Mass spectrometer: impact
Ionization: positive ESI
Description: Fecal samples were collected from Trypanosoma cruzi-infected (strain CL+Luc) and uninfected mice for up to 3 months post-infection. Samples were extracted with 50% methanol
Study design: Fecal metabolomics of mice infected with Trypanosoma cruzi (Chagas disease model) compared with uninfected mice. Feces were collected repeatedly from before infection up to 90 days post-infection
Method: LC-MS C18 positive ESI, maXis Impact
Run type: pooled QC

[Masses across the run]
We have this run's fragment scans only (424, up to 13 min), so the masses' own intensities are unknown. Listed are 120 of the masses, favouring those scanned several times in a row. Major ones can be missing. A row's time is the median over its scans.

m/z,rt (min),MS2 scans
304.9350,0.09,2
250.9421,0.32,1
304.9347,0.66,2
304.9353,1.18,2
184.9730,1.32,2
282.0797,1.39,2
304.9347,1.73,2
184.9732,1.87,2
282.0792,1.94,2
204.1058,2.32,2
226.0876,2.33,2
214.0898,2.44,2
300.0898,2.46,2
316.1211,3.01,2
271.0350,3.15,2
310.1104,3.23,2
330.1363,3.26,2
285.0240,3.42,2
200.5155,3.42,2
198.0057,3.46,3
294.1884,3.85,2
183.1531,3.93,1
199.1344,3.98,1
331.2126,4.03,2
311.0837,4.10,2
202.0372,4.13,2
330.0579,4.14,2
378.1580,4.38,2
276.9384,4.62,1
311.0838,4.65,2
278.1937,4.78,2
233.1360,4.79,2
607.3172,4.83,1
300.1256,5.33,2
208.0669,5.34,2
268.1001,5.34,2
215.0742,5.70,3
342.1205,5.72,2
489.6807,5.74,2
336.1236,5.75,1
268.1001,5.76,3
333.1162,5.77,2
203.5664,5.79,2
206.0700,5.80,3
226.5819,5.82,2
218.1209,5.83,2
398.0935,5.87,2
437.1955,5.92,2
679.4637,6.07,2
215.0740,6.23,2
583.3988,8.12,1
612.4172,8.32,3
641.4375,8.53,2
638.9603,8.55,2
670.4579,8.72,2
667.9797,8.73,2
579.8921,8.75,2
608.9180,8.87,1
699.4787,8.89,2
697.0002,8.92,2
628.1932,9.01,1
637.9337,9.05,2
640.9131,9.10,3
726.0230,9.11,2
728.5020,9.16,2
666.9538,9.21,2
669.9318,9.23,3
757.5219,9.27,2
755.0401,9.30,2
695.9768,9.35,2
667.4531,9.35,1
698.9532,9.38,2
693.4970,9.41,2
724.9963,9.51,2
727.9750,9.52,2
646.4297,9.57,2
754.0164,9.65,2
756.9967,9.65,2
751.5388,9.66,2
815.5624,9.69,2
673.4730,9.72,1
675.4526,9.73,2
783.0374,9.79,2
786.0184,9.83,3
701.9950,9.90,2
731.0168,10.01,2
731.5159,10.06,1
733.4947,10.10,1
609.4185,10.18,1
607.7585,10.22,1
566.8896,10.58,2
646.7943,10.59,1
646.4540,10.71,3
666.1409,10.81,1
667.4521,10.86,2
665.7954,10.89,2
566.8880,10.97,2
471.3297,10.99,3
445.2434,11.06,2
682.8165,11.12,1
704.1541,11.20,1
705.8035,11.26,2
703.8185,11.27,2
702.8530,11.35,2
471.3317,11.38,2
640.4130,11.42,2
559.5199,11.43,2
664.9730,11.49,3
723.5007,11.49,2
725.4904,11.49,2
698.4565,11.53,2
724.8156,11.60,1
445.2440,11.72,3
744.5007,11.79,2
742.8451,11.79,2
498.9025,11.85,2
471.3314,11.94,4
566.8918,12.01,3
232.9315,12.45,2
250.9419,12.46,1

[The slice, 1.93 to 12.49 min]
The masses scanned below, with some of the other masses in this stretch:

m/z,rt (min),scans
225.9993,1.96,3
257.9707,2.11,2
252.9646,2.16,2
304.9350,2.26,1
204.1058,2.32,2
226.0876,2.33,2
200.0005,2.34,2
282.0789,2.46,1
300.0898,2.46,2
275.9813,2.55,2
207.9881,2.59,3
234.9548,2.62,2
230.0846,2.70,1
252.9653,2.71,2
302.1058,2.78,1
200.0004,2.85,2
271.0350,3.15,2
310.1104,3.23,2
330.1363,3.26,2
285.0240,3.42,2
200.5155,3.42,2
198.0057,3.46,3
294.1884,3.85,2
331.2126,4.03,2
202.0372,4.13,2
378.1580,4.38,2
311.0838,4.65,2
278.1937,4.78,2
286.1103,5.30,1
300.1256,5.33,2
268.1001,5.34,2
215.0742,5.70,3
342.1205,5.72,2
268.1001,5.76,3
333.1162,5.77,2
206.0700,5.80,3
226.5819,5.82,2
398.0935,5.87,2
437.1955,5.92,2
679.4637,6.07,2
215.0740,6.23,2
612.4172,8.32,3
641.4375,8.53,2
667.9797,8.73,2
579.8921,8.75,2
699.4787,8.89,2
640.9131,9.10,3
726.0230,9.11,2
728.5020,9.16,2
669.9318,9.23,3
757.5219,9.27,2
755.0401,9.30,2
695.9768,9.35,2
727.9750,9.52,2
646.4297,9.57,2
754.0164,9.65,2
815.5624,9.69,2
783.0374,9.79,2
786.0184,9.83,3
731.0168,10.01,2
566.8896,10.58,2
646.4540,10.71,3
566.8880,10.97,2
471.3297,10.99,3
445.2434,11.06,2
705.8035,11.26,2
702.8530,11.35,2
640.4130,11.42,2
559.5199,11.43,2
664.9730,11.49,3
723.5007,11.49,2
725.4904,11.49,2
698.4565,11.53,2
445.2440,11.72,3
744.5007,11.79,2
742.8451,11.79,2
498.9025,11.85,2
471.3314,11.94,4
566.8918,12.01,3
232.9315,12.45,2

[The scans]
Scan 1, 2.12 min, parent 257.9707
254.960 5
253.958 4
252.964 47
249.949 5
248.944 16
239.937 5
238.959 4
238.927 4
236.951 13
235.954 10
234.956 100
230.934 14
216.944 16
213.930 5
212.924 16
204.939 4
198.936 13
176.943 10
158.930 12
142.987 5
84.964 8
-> Likely inorganic or metal-containing ion. (p = 0.80)

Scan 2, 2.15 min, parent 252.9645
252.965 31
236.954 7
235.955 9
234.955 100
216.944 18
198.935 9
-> Likely inorganic or metal-containing ion. (p = 0.80)

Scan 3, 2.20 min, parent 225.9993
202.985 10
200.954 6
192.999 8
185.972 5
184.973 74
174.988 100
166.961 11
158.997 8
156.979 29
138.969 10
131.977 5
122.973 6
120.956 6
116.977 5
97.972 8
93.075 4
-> Likely inorganic or metal-containing ion. (p = 0.80)

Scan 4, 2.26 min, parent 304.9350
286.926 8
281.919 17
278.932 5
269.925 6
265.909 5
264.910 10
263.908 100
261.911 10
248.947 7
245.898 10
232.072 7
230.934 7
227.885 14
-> Likely inorganic or metal-containing ion. (p = 0.80)

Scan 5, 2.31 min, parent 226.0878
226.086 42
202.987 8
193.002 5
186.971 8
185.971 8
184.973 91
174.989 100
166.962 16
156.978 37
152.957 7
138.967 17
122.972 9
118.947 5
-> Likely inorganic or metal-containing ion. (p = 0.80)

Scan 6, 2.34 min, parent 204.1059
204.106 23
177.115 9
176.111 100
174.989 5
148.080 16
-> Neutral losses: CO to 176.111. Formula candidates: C9H18NO2S+, score 0.89. Top candidate: [M+H]+ of C9H17NO2S. If C9H18NO2S+: peaks explained: 176.111 C8H18NOS+, 148.080 C6H14NOS+.

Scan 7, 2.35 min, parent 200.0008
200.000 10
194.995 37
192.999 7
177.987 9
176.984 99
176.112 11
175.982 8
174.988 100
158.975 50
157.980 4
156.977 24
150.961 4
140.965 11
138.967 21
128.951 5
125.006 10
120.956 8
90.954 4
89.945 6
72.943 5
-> Likely inorganic or metal-containing ion. (p = 0.80)

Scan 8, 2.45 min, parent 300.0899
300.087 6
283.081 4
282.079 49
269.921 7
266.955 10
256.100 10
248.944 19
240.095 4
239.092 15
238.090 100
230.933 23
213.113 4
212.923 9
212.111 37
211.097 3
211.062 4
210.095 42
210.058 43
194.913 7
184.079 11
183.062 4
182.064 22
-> Ion C16H14NO5+, likely [M+H]+ of C16H13NO5; structure open. (p = 0.86).
Peak formulas, by exact mass: 210.058: C13H8NO2+ (loss of C3H6O3) | 210.095: C14H12NO+ (loss of C2H2O4) | 238.090: C15H12NO2+ (loss of CH2O3) | 256.100: C15H14NO3+ (loss of CO2) | 282.079: C16H12NO4+ (loss of H2O) | 300.087: C16H14NO5+ precursor

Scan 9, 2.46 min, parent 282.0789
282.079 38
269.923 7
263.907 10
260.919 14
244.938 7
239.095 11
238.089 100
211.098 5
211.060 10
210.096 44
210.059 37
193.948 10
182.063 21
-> Appears at about the same time as scan 8, and together they fit one molecule, C16H13NO5, as [M+H]+ there and [M+H-H2O]+ here. The ion is then C16H12NO4+.

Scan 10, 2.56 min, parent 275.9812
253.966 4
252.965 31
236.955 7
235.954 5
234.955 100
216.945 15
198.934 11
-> Likely inorganic or metal-containing ion. (p = 0.80)

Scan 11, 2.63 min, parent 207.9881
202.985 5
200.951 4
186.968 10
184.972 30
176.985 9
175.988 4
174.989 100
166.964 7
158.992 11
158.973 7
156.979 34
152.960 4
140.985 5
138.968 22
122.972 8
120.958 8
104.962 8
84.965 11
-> Likely inorganic or metal-containing ion. (p = 0.80)

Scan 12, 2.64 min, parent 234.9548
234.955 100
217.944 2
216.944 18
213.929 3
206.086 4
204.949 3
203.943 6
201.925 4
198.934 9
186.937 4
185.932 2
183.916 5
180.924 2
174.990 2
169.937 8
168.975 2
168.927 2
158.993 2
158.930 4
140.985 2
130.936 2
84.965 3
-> Likely inorganic or metal-containing ion. (p = 0.80)

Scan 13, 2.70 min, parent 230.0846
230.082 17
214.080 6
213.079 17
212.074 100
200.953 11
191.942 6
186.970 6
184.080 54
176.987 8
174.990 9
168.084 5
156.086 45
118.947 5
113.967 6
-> Ion formula probably C13H12NO3+. The call may need more than this one scan.

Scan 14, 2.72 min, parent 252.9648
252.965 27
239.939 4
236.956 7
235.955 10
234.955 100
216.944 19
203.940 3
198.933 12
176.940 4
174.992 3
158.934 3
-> Likely inorganic or metal-containing ion. (p = 0.80)

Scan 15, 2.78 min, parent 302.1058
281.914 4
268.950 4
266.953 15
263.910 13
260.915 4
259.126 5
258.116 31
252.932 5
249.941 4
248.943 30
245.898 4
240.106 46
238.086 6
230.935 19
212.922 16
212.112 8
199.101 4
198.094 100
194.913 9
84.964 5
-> Neutral losses: CO2 to 258.116. Formula candidates: C16H16NO5+, score 0.15; C13H20NO5S+, score 0.09.

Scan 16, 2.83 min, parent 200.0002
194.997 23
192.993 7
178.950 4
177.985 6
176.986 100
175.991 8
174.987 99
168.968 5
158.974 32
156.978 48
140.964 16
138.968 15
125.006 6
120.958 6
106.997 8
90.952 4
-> Likely inorganic or metal-containing ion. (p = 0.80)

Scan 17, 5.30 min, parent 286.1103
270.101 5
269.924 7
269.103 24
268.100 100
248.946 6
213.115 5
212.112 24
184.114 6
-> Likely Coumarin 343, O=C(O)c1cc2cc3c4c(c2oc1=O)CCCN4CCC3 (C16H15NO4, [M+H]+). (p = 0.82).
Peak formulas, by exact mass: 184.114: C13H14N+ (loss of C3H2O4) | 268.100: C16H14NO3+ (loss of H2O)
Structure candidates for C16H15NO4 [M+H]+, most likely first: 82% Coumarin 343, O=C(O)c1cc2cc3c4c(c2oc1=O)CCCN4CCC3 | 18% not listed

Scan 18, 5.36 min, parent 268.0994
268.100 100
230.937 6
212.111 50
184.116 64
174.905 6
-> Appears at about the same time as scan 17, and the two masses fit one molecule, C16H15NO4, as [M+H]+ there and [M+H-H2O]+ here. That would make the ion C16H14NO3+.

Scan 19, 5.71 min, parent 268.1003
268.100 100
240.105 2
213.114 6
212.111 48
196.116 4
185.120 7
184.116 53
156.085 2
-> Ion formula probably C16H14NO3+. A better scan would help confirm this. Much of the strong signal is not assigned to this ion.

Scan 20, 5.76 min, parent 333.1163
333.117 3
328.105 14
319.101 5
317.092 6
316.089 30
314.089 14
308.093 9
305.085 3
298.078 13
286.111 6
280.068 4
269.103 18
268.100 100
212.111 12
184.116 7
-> Likely metal adduct ion. (p = 0.62)

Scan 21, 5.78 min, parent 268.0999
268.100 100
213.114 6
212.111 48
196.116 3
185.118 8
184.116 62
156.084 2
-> Ion formula probably C16H14NO3+. A better scan would help confirm this. Much of the strong signal is not assigned to this ion.

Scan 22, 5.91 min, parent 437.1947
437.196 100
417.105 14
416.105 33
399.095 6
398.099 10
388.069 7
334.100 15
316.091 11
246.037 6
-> Ion formula probably C24H30NaO6+. A better scan would help confirm this.

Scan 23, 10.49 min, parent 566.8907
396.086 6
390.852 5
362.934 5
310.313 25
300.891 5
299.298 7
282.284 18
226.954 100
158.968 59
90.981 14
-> Likely salt cluster ion. (p = 0.80)

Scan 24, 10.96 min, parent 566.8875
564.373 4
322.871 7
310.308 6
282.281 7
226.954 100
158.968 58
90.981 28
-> Likely salt cluster ion. (p = 0.80)

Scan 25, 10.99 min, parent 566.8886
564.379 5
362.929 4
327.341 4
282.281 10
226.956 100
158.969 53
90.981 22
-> Likely salt cluster ion. (p = 0.80)

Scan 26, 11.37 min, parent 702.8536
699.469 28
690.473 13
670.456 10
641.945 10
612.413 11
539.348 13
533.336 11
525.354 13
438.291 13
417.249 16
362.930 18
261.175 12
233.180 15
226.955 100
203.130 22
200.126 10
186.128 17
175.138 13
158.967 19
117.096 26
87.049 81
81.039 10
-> Reads as salt cluster ion (C7H14O21P2Na9+). A better scan would help confirm this. (p = 0.73)

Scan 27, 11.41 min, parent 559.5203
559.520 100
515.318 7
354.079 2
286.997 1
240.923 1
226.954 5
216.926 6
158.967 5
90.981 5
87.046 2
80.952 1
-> Likely inorganic or metal-containing ion. (p = 0.80)

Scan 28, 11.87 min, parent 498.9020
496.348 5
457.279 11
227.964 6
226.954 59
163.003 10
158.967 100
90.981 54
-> Likely salt cluster ion. (p = 0.96)

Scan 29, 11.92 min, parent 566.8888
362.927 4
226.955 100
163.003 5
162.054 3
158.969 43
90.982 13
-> Likely salt cluster ion. (p = 0.80)

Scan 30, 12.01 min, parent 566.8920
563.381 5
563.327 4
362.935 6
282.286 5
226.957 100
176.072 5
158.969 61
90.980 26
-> Likely salt cluster ion. (p = 0.80)

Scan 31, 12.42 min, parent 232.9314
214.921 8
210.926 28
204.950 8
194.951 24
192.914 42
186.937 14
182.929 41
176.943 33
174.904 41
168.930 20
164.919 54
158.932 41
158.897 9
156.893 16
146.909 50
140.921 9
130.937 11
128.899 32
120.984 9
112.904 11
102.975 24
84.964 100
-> Likely inorganic or metal-containing ion. (p = 0.80)

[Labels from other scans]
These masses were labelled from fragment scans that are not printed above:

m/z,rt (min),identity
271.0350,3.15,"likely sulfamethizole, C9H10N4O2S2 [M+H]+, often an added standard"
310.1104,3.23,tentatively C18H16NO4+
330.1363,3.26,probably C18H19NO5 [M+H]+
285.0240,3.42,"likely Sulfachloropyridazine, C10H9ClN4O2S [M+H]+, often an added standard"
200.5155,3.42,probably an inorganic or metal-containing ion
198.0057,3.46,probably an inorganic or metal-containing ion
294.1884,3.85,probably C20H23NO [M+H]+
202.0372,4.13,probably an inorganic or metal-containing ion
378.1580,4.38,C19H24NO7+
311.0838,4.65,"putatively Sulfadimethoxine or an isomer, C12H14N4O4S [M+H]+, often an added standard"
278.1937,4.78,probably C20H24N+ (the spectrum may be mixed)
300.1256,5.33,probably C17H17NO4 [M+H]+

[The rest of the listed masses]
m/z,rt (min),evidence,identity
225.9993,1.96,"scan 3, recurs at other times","probably an inorganic or metal-containing ion (perhaps background, or a peak's tail)"
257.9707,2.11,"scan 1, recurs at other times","probably an inorganic or metal-containing ion (perhaps background, or a peak's tail)"
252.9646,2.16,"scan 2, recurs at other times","probably an inorganic or metal-containing ion (perhaps background, or a peak's tail)"
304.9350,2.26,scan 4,probably an inorganic or metal-containing ion
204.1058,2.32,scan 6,unknown
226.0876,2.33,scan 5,probably an inorganic or metal-containing ion
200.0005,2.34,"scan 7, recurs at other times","probably an inorganic or metal-containing ion (perhaps background, or a peak's tail)"
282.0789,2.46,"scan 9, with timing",probably [M+H-H2O]+ of the molecule that gives 300.0898 (C16H13NO5)
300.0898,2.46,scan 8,probably C16H13NO5 [M+H]+
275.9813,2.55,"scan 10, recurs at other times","probably an inorganic or metal-containing ion (perhaps background, or a peak's tail)"
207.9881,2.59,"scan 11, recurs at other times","probably an inorganic or metal-containing ion (perhaps background, or a peak's tail)"
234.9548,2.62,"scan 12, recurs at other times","probably an inorganic or metal-containing ion (perhaps background, or a peak's tail)"
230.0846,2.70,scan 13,tentatively C13H12NO3+
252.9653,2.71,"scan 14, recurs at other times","probably an inorganic or metal-containing ion (perhaps background, or a peak's tail)"
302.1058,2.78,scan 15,unknown
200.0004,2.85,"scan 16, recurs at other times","probably an inorganic or metal-containing ion (perhaps background, or a peak's tail)"
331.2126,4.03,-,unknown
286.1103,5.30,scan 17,"likely Coumarin 343, C16H15NO4 [M+H]+, usually a lab contaminant"
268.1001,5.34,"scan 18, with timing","probably [M+H-H2O]+ of the molecule that gives 286.1103 (likely Coumarin 343), usually a lab contaminant"
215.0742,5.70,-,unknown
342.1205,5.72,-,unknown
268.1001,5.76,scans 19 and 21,tentatively C16H14NO3+ (the spectrum may be mixed)
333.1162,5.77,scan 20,probably a metal adduct ion
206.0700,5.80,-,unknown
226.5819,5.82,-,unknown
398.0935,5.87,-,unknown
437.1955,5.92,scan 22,tentatively C24H30NaO6+
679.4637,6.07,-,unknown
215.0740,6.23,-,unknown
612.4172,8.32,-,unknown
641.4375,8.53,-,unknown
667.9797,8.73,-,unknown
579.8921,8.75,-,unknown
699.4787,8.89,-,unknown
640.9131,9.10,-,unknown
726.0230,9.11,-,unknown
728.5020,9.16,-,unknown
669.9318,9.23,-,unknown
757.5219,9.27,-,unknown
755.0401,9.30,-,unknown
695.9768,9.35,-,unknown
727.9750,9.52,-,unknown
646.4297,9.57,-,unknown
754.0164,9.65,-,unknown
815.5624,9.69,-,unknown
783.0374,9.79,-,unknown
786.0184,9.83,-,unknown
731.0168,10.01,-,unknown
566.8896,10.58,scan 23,probably a salt cluster ion
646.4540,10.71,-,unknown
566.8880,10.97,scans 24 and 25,probably a salt cluster ion
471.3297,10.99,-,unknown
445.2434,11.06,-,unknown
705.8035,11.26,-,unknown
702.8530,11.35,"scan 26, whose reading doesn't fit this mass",unknown
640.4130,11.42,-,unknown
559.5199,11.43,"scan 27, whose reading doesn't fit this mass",unknown
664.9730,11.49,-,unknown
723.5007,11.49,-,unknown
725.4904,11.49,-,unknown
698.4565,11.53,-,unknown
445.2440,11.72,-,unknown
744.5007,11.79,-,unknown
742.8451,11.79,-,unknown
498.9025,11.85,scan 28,probably a salt cluster ion
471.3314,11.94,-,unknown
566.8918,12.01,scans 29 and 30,probably a salt cluster ion
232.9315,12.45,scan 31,probably an inorganic or metal-containing ion

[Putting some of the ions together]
- At 2.46 min, 2 masses probably come from one molecule, C16H13NO5: 300.0898 [M+H]+ and 282.0789 [M+H-H2O]+.
- At 5.30 min, 2 masses probably come from one molecule, likely Coumarin 343 (C16H15NO4), usually a lab contaminant: 286.1103 [M+H]+ and 268.1001 [M+H-H2O]+.